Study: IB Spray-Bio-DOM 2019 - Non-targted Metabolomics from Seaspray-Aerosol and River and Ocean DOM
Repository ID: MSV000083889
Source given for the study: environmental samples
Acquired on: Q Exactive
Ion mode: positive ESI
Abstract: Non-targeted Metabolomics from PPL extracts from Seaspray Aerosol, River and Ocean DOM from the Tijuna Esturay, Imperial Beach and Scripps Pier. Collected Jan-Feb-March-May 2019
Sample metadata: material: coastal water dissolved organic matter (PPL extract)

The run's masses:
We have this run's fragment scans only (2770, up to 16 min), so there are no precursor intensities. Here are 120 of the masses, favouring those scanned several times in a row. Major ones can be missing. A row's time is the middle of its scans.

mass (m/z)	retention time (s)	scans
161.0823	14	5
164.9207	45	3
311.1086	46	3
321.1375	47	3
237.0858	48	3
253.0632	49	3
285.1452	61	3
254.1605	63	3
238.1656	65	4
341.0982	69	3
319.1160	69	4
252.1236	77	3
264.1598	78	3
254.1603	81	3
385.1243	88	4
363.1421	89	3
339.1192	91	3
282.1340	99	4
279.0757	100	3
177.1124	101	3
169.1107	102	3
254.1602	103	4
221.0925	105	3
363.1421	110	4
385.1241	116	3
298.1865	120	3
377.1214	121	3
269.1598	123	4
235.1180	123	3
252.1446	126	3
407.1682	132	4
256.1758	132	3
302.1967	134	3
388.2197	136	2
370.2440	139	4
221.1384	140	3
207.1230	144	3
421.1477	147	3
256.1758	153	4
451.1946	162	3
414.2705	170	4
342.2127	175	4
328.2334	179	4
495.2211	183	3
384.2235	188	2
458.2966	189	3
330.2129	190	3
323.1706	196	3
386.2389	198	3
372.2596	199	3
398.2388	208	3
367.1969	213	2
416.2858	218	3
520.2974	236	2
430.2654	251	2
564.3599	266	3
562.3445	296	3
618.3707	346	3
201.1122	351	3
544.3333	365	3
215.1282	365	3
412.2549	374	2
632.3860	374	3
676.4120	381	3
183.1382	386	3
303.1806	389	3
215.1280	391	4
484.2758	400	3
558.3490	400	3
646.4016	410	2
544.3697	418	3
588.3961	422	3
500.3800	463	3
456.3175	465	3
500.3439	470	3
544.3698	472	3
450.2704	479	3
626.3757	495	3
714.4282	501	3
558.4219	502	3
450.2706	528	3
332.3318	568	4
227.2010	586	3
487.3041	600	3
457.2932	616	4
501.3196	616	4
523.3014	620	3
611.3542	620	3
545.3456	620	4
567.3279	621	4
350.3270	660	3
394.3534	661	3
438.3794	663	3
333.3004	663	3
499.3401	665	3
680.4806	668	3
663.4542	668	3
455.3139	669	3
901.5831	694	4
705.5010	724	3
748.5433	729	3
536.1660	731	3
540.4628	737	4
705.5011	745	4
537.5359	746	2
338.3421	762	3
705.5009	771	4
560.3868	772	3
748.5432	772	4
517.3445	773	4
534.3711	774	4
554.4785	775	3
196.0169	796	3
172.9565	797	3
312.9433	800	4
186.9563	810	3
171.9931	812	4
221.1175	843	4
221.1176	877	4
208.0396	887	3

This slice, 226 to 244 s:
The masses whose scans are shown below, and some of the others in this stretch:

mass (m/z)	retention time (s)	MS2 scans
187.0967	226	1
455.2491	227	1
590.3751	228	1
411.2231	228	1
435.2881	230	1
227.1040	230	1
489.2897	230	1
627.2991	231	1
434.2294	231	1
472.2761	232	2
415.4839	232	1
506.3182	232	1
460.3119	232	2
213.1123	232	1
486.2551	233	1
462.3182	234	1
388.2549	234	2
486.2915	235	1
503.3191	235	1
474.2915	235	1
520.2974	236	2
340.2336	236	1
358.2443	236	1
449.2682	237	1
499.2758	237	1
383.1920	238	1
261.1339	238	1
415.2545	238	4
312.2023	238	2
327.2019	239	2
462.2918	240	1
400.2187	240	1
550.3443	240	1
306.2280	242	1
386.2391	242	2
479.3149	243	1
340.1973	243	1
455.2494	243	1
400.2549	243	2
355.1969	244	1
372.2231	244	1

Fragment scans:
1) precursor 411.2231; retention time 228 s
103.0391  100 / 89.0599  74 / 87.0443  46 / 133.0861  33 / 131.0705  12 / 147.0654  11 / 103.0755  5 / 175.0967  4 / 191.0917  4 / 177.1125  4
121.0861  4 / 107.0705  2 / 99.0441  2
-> Ion C18H35O10+, likely [M+H]+ of C18H34O10; structure open. Estimated probability 0.91.
Candidates for C18H34O10 [M+H]+, with the chance of each: O=C1COCCOCCOCCOCCOCCOCCOCCOCCO1 (in silico) (0.15); not listed (0.85)
Assigned peaks: 191.0917 = C8H15O5+; 175.0967 = C8H15O4+; 147.0654 = C6H11O4+; 131.0705 = C6H11O3+; 103.0755 = C5H11O2+; 103.0391 = C4H7O3+; 89.0599 = C4H9O2+; 87.0443 = C4H7O2+

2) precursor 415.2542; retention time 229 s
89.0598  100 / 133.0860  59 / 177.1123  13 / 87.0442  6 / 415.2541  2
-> C18H38O10, [M+H]+: Nonaethylene glycol or an isomer (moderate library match). OCCOCCOCCOCCOCCOCCOCCOCCOCCO. Class: Organic oxygen compounds / Organooxygen compounds.
Assigned peaks: 415.2541 = C18H39O10+ (precursor); 89.0598 = C4H9O2+; 87.0442 = C4H7O2+

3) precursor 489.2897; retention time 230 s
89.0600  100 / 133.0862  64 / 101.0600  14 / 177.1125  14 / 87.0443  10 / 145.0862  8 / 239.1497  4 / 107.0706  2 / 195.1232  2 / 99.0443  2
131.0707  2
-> Composition C21H45O12+; not identified further. Estimated probability 0.97.
Assigned peaks: 239.1497 = C10H23O6+; 145.0862 = C7H13O3+; 101.0600 = C5H9O2+; 89.0600 = C4H9O2+; 87.0443 = C4H7O2+

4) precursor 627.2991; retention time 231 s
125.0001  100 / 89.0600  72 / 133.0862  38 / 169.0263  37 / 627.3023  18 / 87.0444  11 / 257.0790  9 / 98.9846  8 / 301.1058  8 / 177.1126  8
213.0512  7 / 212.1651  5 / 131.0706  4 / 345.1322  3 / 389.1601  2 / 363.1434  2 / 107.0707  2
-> Ion C24H52O16P+, likely [M+H]+ of C24H51O16P; structure open. Estimated probability 0.89. Class: Organic phosphoric acids and derivatives.
Candidates for C24H51O16P [M+H]+, with the chance of each: O=P(O)(OCCOCCOCCOCCOCCOCCO)OCCOCCOCCOCCOCCOCCO (in silico) (0.07); O=P(O)(O)OCCOCCOCCOCCOCCOCCOCCOCCOCCOCCOCCOCCO (in silico) (0.07); not listed (0.86)
Assigned peaks: 627.3023 = C24H52O16P+ (precursor); 301.1058 = C10H22O8P+; 257.0790 = C8H18O7P+; 169.0263 = C4H10O5P+; 125.0001 = C2H6O4P+; 98.9846 = H4O4P+; 89.0600 = C4H9O2+; 87.0444 = C4H7O2+

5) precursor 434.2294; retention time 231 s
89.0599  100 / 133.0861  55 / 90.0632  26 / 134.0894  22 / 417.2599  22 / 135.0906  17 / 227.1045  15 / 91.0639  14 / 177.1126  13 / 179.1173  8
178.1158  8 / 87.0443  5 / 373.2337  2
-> Fragments with one fitting formula: 89.0599 C4H9O2+, 87.0443 C4H7O2+. No confident formula. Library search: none.

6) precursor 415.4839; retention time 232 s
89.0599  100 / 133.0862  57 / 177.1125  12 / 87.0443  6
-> Fragments with one fitting formula: 89.0599 C4H9O2+, 87.0443 C4H7O2+. No confident formula. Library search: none.

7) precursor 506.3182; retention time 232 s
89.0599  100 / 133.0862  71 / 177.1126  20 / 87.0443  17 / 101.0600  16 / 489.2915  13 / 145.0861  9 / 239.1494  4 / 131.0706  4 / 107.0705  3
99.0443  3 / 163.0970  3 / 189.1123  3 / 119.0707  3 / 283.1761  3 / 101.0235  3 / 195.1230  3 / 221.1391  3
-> Ion C21H48NO12+, likely [M+NH4]+ of C21H44O12; structure open. Estimated probability 0.99.
Candidates for C21H44O12 [M+NH4]+, with the chance of each: OCCOCCOCCOCCOCCOCC(O)COCCOCCOCCOCCO (in silico) (0.06); OCCOCCOCCOCCOCCOCCOCC(O)COCCOCCOCCO (in silico) (0.06); not listed (0.88)
Assigned peaks: 489.2915 = C21H45O12+ (NH3 lost); 239.1494 = C10H23O6+; 145.0861 = C7H13O3+; 131.0706 = C6H11O3+; 101.0600 = C5H9O2+; 89.0599 = C4H9O2+; 87.0443 = C4H7O2+

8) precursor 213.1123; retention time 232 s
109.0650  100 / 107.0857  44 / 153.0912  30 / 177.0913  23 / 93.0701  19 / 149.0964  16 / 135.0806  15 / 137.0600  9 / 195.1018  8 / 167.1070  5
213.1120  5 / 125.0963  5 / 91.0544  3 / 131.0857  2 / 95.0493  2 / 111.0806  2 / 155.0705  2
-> Composition C11H17O4+; not identified further. Estimated probability 1.00.
Assigned peaks: 213.1120 = C11H17O4+ (precursor); 195.1018 = C11H15O3+ (H2O lost); 177.0913 = C11H13O2+ (2 H2O lost); 167.1070 = C10H15O2+ (CH2O2 lost); 153.0912 = C9H13O2+ (C2H4O2 lost); 149.0964 = C10H13O+ (CH2O2 + H2O lost); 137.0600 = C8H9O2+ (C3H8O2 lost); 135.0806 = C9H11O+ (C2H6O3 lost); 125.0963 = C8H13O+ (C3H4O3 lost); 109.0650 = C7H9O+; 107.0857 = C8H11+; 93.0701 = C7H9+

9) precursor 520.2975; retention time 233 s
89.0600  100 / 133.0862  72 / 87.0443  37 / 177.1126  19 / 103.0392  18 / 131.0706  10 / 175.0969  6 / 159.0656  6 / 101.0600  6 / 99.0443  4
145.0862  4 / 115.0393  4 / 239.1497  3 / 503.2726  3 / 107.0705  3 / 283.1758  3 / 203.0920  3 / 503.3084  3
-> Ion C21H46NO13+, likely [M+NH4]+ of C21H42O13; structure open. Estimated probability 0.95.
Assigned peaks: 175.0969 = C8H15O4+; 159.0656 = C7H11O4+; 131.0706 = C6H11O3+; 103.0392 = C4H7O3+; 101.0600 = C5H9O2+; 89.0600 = C4H9O2+; 87.0443 = C4H7O2+

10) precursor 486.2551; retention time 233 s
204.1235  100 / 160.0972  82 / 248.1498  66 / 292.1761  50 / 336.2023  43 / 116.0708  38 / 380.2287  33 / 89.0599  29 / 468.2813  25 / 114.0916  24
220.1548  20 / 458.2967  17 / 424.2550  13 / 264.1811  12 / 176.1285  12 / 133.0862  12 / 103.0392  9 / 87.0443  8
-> Ion formula probably C20H40NO12+. Estimated probability 0.52.
Assigned peaks: 424.2550 = C19H38NO9+ (CH2O3 lost); 380.2287 = C17H34NO8+; 336.2023 = C15H30NO7+; 292.1761 = C13H26NO6+; 264.1811 = C12H26NO5+; 248.1498 = C11H22NO5+; 220.1548 = C10H22NO4+; 204.1235 = C9H18NO4+; 176.1285 = C8H18NO3+; 160.0972 = C7H14NO3+; 103.0392 = C4H7O3+; 89.0599 = C4H9O2+; 87.0443 = C4H7O2+

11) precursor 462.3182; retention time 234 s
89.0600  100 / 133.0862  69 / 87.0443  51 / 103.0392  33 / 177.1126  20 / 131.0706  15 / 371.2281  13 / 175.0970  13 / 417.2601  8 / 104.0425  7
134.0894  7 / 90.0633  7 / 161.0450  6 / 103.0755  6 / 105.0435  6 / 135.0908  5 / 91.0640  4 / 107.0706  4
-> Fragments with one fitting formula: 161.0450 C6H9O5+, 131.0706 C6H11O3+, 103.0755 C5H11O2+, 103.0392 C4H7O3+, 89.0600 C4H9O2+, 87.0443 C4H7O2+. Formula candidates: C22H44N3O7+ 0.47. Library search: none.

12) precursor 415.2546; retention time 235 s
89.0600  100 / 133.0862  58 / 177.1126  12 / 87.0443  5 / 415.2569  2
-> [M+H]+ of C18H38O10. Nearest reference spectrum Nonaethylene glycol, C(COCCOCCOCCOCCO)OCCOCCOCCOCCO; the fit is partial, so an isomer is as likely. Belongs to Organic oxygen compounds / Organooxygen compounds.
Assigned peaks: 415.2569 = C18H39O10+ (precursor); 89.0600 = C4H9O2+; 87.0443 = C4H7O2+

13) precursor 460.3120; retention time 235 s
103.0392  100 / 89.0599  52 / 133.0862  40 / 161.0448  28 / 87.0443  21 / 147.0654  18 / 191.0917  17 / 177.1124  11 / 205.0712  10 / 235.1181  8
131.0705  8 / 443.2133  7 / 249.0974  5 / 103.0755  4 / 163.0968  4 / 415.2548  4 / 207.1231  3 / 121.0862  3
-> Ion C20H46NO10+, likely [M+NH4]+ of C20H42O10; structure open. Estimated probability 0.74. Class: Organooxygen compounds.
Candidates for C20H42O10 [M+NH4]+, with the chance of each: PEG-10EO, CCOCCOCCOCCOCCOCCOCCOCCOCCOCCO (0.12); not listed (0.88)
Assigned peaks: 249.0974 = C10H17O7+; 235.1181 = C10H19O6+; 205.0712 = C8H13O6+; 191.0917 = C8H15O5+; 163.0968 = C7H15O4+; 161.0448 = C6H9O5+; 147.0654 = C6H11O4+; 131.0705 = C6H11O3+; 103.0755 = C5H11O2+; 103.0392 = C4H7O3+; 89.0599 = C4H9O2+; 87.0443 = C4H7O2+

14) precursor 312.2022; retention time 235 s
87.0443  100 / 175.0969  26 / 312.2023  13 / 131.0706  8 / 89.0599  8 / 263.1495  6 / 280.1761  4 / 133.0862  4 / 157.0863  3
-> Ion C13H30NO7+, likely [M+NH4]+ of C13H26O7; structure open. Estimated probability 0.99. Class: Organooxygen compounds.
Candidates for C13H26O7 [M+NH4]+, with the chance of each: COCCOCCOCCOCCOCCOC(C)=O (0.18); 2-methoxy-1,4,7,10,13,16-hexaoxacyclooctadecane, COC1COCCOCCOCCOCCOCCO1 (0.07); COCCOCCOCCOCCOCCOCC=O (0.03); not listed (0.72)
Assigned peaks: 312.2023 = C13H30NO7+ (precursor); 280.1761 = C12H26NO6+ (CH4O lost); 263.1495 = C12H23O6+; 131.0706 = C6H11O3+; 89.0599 = C4H9O2+; 87.0443 = C4H7O2+

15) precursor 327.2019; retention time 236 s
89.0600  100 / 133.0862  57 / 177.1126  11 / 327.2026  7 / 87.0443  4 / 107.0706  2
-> Composition C14H31O8+; not identified further. Estimated probability 1.00. Class: Organooxygen compounds.
Assigned peaks: 327.2026 = C14H31O8+ (precursor); 89.0600 = C4H9O2+

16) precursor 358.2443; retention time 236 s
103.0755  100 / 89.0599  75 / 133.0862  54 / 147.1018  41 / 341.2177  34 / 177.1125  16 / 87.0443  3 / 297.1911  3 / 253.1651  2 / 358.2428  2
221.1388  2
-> [M+NH4]+ of C15H32O8, probably COCCOCCOCCOCCOCCOCCOCCO. Estimated probability 0.76. Class: Organooxygen compounds.
Candidates for C15H32O8 [M+NH4]+, with the chance of each: COCCOCCOCCOCCOCCOCCOCCO (0.76); not listed (0.24)
Assigned peaks: 358.2428 = C15H36NO8+ (precursor); 341.2177 = C15H33O8+ (NH3 lost); 147.1018 = C7H15O3+ from *CCOCCOCCOC; 103.0755 = C5H11O2+ from *CCOCCOC; 89.0599 = C4H9O2+

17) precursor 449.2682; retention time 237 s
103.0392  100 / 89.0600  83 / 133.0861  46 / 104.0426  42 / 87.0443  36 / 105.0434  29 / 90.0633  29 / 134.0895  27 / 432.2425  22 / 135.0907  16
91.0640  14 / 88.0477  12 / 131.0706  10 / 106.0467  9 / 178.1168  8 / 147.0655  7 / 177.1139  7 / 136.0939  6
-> Precursor loses NH3 to 432.2425. Fragments with one fitting formula: 147.0655 C6H11O4+, 131.0706 C6H11O3+, 103.0392 C4H7O3+, 89.0600 C4H9O2+, 87.0443 C4H7O2+. Formula candidates: C21H41N2O6S+ 0.21. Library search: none.

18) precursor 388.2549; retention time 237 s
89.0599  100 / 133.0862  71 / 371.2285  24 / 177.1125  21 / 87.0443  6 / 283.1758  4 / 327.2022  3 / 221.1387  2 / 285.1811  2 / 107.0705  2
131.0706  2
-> [M+NH4]+ of C16H34O9; best candidate, uncertain: Octaethylene glycol, OCCOCCOCCOCCOCCOCCOCCOCCO. Estimated probability 0.59. Class: Organooxygen compounds.
Candidates for C16H34O9 [M+NH4]+, with the chance of each: Octaethylene glycol, OCCOCCOCCOCCOCCOCCOCCOCCO (0.59); not listed (0.41)
Assigned peaks: 371.2285 = C16H35O9+ (NH3 lost); 89.0599 = C4H9O2+; 87.0443 = C4H7O2+

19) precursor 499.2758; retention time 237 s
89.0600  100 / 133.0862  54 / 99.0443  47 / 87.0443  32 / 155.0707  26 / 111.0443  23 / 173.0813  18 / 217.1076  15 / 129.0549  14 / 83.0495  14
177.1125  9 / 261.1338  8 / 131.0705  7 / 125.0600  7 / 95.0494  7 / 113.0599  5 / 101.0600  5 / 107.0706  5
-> Composition C22H43O12+; not identified further. Estimated probability 0.99.
Assigned peaks: 261.1338 = C12H21O6+; 217.1076 = C10H17O5+; 173.0813 = C8H13O4+; 155.0707 = C8H11O3+; 131.0705 = C6H11O3+; 129.0549 = C6H9O3+; 125.0600 = C7H9O2+; 113.0599 = C6H9O2+; 111.0443 = C6H7O2+; 107.0706 = C4H11O3+; 101.0600 = C5H9O2+; 99.0443 = C5H7O2+; 95.0494 = C6H7O+; 89.0600 = C4H9O2+; 87.0443 = C4H7O2+; 83.0495 = C5H7O+

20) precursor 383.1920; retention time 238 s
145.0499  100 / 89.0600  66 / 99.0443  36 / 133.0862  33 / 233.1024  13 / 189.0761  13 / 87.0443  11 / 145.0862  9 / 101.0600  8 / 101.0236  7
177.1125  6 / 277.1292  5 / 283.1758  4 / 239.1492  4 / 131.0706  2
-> Ion C16H31O10+, likely [M+H]+ of C16H30O10; structure open. Estimated probability 0.99.
Candidates for C16H30O10 [M+H]+, with the chance of each: O=C(O)CCC(=O)OCCOCCOCCOCCOCCOCCO (in silico) (0.09); bis[2-[2-(2-hydroxyethoxy)ethoxy]ethyl] butanedioate, O=C(CCC(=O)OCCOCCOCCO)OCCOCCOCCO (0.03); not listed (0.88)
Assigned peaks: 277.1292 = C12H21O7+; 233.1024 = C10H17O6+; 189.0761 = C8H13O5+; 145.0862 = C7H13O3+; 145.0499 = C6H9O4+; 101.0600 = C5H9O2+; 101.0236 = C4H5O3+; 99.0443 = C5H7O2+; 89.0600 = C4H9O2+; 87.0443 = C4H7O2+

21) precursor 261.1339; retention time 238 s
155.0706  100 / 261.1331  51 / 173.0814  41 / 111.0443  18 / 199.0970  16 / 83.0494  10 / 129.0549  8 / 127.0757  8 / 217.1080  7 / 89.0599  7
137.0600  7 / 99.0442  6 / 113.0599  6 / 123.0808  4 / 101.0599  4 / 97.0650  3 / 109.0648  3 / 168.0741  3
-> Reads as magnesium adduct ion (MgC12H19N3O2+). Estimated probability 0.65.

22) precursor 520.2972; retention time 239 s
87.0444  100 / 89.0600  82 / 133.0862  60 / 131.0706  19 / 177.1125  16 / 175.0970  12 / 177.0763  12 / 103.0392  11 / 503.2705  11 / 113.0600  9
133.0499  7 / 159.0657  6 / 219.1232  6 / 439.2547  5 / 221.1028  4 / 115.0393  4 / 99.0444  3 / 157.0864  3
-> Ion C21H46NO13+, likely [M+NH4]+ of C21H42O13; structure open. Estimated probability 0.97. Class: Organooxygen compounds.
Assigned peaks: 503.2705 = C21H43O13+ (NH3 lost); 439.2547 = C20H39O10+; 219.1232 = C10H19O5+; 177.0763 = C7H13O5+; 175.0970 = C8H15O4+; 159.0657 = C7H11O4+; 133.0499 = C5H9O4+; 131.0706 = C6H11O3+; 113.0600 = C6H9O2+; 103.0392 = C4H7O3+; 89.0600 = C4H9O2+; 87.0444 = C4H7O2+

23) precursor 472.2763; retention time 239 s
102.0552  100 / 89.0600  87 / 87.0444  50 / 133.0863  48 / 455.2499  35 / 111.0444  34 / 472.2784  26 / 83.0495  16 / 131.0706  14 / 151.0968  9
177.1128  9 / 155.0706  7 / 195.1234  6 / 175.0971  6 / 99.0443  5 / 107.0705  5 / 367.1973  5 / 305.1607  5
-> Composition C20H42NO11+; not identified further. Estimated probability 0.95.
Assigned peaks: 472.2784 = C20H42NO11+ (precursor); 455.2499 = C20H39O11+ (NH3 lost); 367.1973 = C16H31O9+; 195.1234 = C8H19O5+; 175.0971 = C8H15O4+; 155.0706 = C8H11O3+; 151.0968 = C6H15O4+; 131.0706 = C6H11O3+; 111.0444 = C6H7O2+; 107.0705 = C4H11O3+; 99.0443 = C5H7O2+; 89.0600 = C4H9O2+; 87.0444 = C4H7O2+; 83.0495 = C5H7O+

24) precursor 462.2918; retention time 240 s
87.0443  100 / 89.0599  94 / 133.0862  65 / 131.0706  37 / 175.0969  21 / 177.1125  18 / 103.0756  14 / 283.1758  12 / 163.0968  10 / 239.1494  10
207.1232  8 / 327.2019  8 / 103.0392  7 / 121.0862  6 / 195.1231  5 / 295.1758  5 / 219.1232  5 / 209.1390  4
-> [M+NH4]+ of C19H40O11; a weak lead is OCCOCCOCCOCCOCCOCCOCCOCCOCCOCO or something close to it. Estimated probability 0.51.
Assigned peaks: 327.2019 = C14H31O8+; 283.1758 = C12H27O7+; 239.1494 = C10H23O6+; 219.1232 = C10H19O5+; 209.1390 = C9H21O5+; 207.1232 = C9H19O5+; 195.1231 = C8H19O5+; 175.0969 = C8H15O4+; 163.0968 = C7H15O4+; 131.0706 = C6H11O3+; 121.0862 = C5H13O3+; 103.0756 = C5H11O2+; 103.0392 = C4H7O3+; 89.0599 = C4H9O2+; 87.0443 = C4H7O2+

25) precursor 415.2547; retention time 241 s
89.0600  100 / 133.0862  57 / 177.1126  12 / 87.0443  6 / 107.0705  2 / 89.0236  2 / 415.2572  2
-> Level 3: C18H38O10 | [M+H]+ | Nonaethylene glycol or isomer | OCCOCCOCCOCCOCCOCCOCCOCCOCCO. Class: Organic oxygen compounds / Organooxygen compounds.
Assigned peaks: 415.2572 = C18H39O10+ (precursor); 107.0705 = C4H11O3+; 89.0600 = C4H9O2+; 87.0443 = C4H7O2+

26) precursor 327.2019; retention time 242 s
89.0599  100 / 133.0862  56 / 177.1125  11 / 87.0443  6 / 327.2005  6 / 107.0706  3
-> Best structure, with high confidence: heptaethylene glycol, OCCOCCOCCOCCOCCOCCOCCO (C14H30O8, [M+H]+). Estimated probability 0.98. Class: Organooxygen compounds.
Candidates for C14H30O8 [M+H]+, with the chance of each: heptaethylene glycol, OCCOCCOCCOCCOCCOCCOCCO (0.98); not listed (0.02)
Assigned peaks: 327.2005 = C14H31O8+ (precursor); 89.0599 = C4H9O2+ from *CCOCCO; 87.0443 = C4H7O2+

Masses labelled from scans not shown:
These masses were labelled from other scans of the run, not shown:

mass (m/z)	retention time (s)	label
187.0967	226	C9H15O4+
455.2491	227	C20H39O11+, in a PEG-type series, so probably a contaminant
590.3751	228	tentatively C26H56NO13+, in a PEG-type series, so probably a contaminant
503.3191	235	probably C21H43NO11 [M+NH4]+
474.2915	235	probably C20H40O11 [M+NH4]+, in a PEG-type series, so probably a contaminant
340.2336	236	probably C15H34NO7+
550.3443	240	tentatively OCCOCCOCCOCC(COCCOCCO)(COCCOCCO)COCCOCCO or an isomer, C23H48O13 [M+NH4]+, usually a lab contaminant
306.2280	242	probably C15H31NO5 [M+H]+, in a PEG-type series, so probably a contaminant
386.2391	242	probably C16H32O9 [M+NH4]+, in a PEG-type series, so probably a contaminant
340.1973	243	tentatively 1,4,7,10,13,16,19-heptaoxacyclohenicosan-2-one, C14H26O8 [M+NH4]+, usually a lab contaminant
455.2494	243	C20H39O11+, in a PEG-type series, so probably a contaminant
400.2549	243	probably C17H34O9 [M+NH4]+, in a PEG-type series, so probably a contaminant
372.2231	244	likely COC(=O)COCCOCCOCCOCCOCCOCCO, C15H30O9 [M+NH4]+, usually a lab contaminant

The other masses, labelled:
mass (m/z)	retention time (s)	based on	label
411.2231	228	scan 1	probably C18H34O10 [M+H]+, in a PEG-type series, so probably a contaminant
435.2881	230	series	likely an ethoxylated polymer, in a series with steps of C2H4O
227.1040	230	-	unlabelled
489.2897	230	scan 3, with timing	probably [M+H]+ of the molecule that gives 506.3182 (C21H44O12), in a PEG-type series, so probably a contaminant
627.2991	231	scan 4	probably C24H51O16P [M+H]+, in a PEG-type series, so probably a contaminant
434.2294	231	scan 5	unlabelled
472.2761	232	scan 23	C20H42NO11+, in a PEG-type series, so probably a contaminant
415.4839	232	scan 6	unlabelled
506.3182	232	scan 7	probably C21H44O12 [M+NH4]+, in a PEG-type series, so probably a contaminant
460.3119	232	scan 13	probably C20H42O10 [M+NH4]+, in a PEG-type series, so probably a contaminant
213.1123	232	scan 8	C11H17O4+
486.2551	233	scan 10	tentatively C20H40NO12+
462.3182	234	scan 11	unlabelled
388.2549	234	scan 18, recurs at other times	tentatively Octaethylene glycol, C16H34O9 [M+NH4]+, usually a lab contaminant (perhaps background, or a peak's tail)
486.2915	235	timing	probably [M+H]+ of the molecule that gives 503.3191 (C21H43NO11)
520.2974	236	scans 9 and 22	probably C21H42O13 [M+NH4]+, in a PEG-type series, so probably a contaminant
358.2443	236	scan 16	likely COCCOCCOCCOCCOCCOCCOCCO, C15H32O8 [M+NH4]+, usually a lab contaminant
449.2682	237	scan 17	unlabelled
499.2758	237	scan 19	C22H43O12+, in a PEG-type series, so probably a contaminant
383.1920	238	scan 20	probably C16H30O10 [M+H]+
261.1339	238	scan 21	probably a magnesium adduct ion
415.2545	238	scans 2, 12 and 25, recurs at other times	tentatively Nonaethylene glycol or an isomer, C18H38O10 [M+H]+, usually a lab contaminant (perhaps background, or a peak's tail)
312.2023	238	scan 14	probably C13H26O7 [M+NH4]+, in a PEG-type series, so probably a contaminant
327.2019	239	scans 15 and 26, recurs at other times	heptaethylene glycol, C14H30O8 [M+H]+, usually a lab contaminant (perhaps background, or a peak's tail)
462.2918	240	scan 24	tentatively OCCOCCOCCOCCOCCOCCOCCOCCOCCOCO or an isomer, C19H40O11 [M+NH4]+, usually a lab contaminant
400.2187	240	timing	probably [M+NH4]+ of the molecule that gives 383.1920 (C16H30O10)
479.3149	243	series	likely an ethoxylated polymer, in a series with steps of C2H4O
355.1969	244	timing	probably [M+H]+ of the molecule that gives 372.2231 (likely COC(=O)COCCOCCOCCOCCOCCOCCO), usually a lab contaminant

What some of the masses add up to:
- At 232 s, 2 masses probably come from one molecule, C21H44O12, in a PEG-type series, so probably a contaminant: 506.3182 [M+NH4]+ and 489.2897 [M+H]+.
- At 235 s, 2 masses probably come from one molecule, C21H43NO11: 503.3191 [M+NH4]+ and 486.2915 [M+H]+.
- At 238 s, 2 masses probably come from one molecule, C16H30O10: 383.1920 [M+H]+ and 400.2187 [M+NH4]+.
- At 244 s, 2 masses probably come from one molecule, likely COC(=O)COCCOCCOCCOCCOCCOCCO (C15H30O9), usually a lab contaminant: 372.2231 [M+NH4]+ and 355.1969 [M+H]+.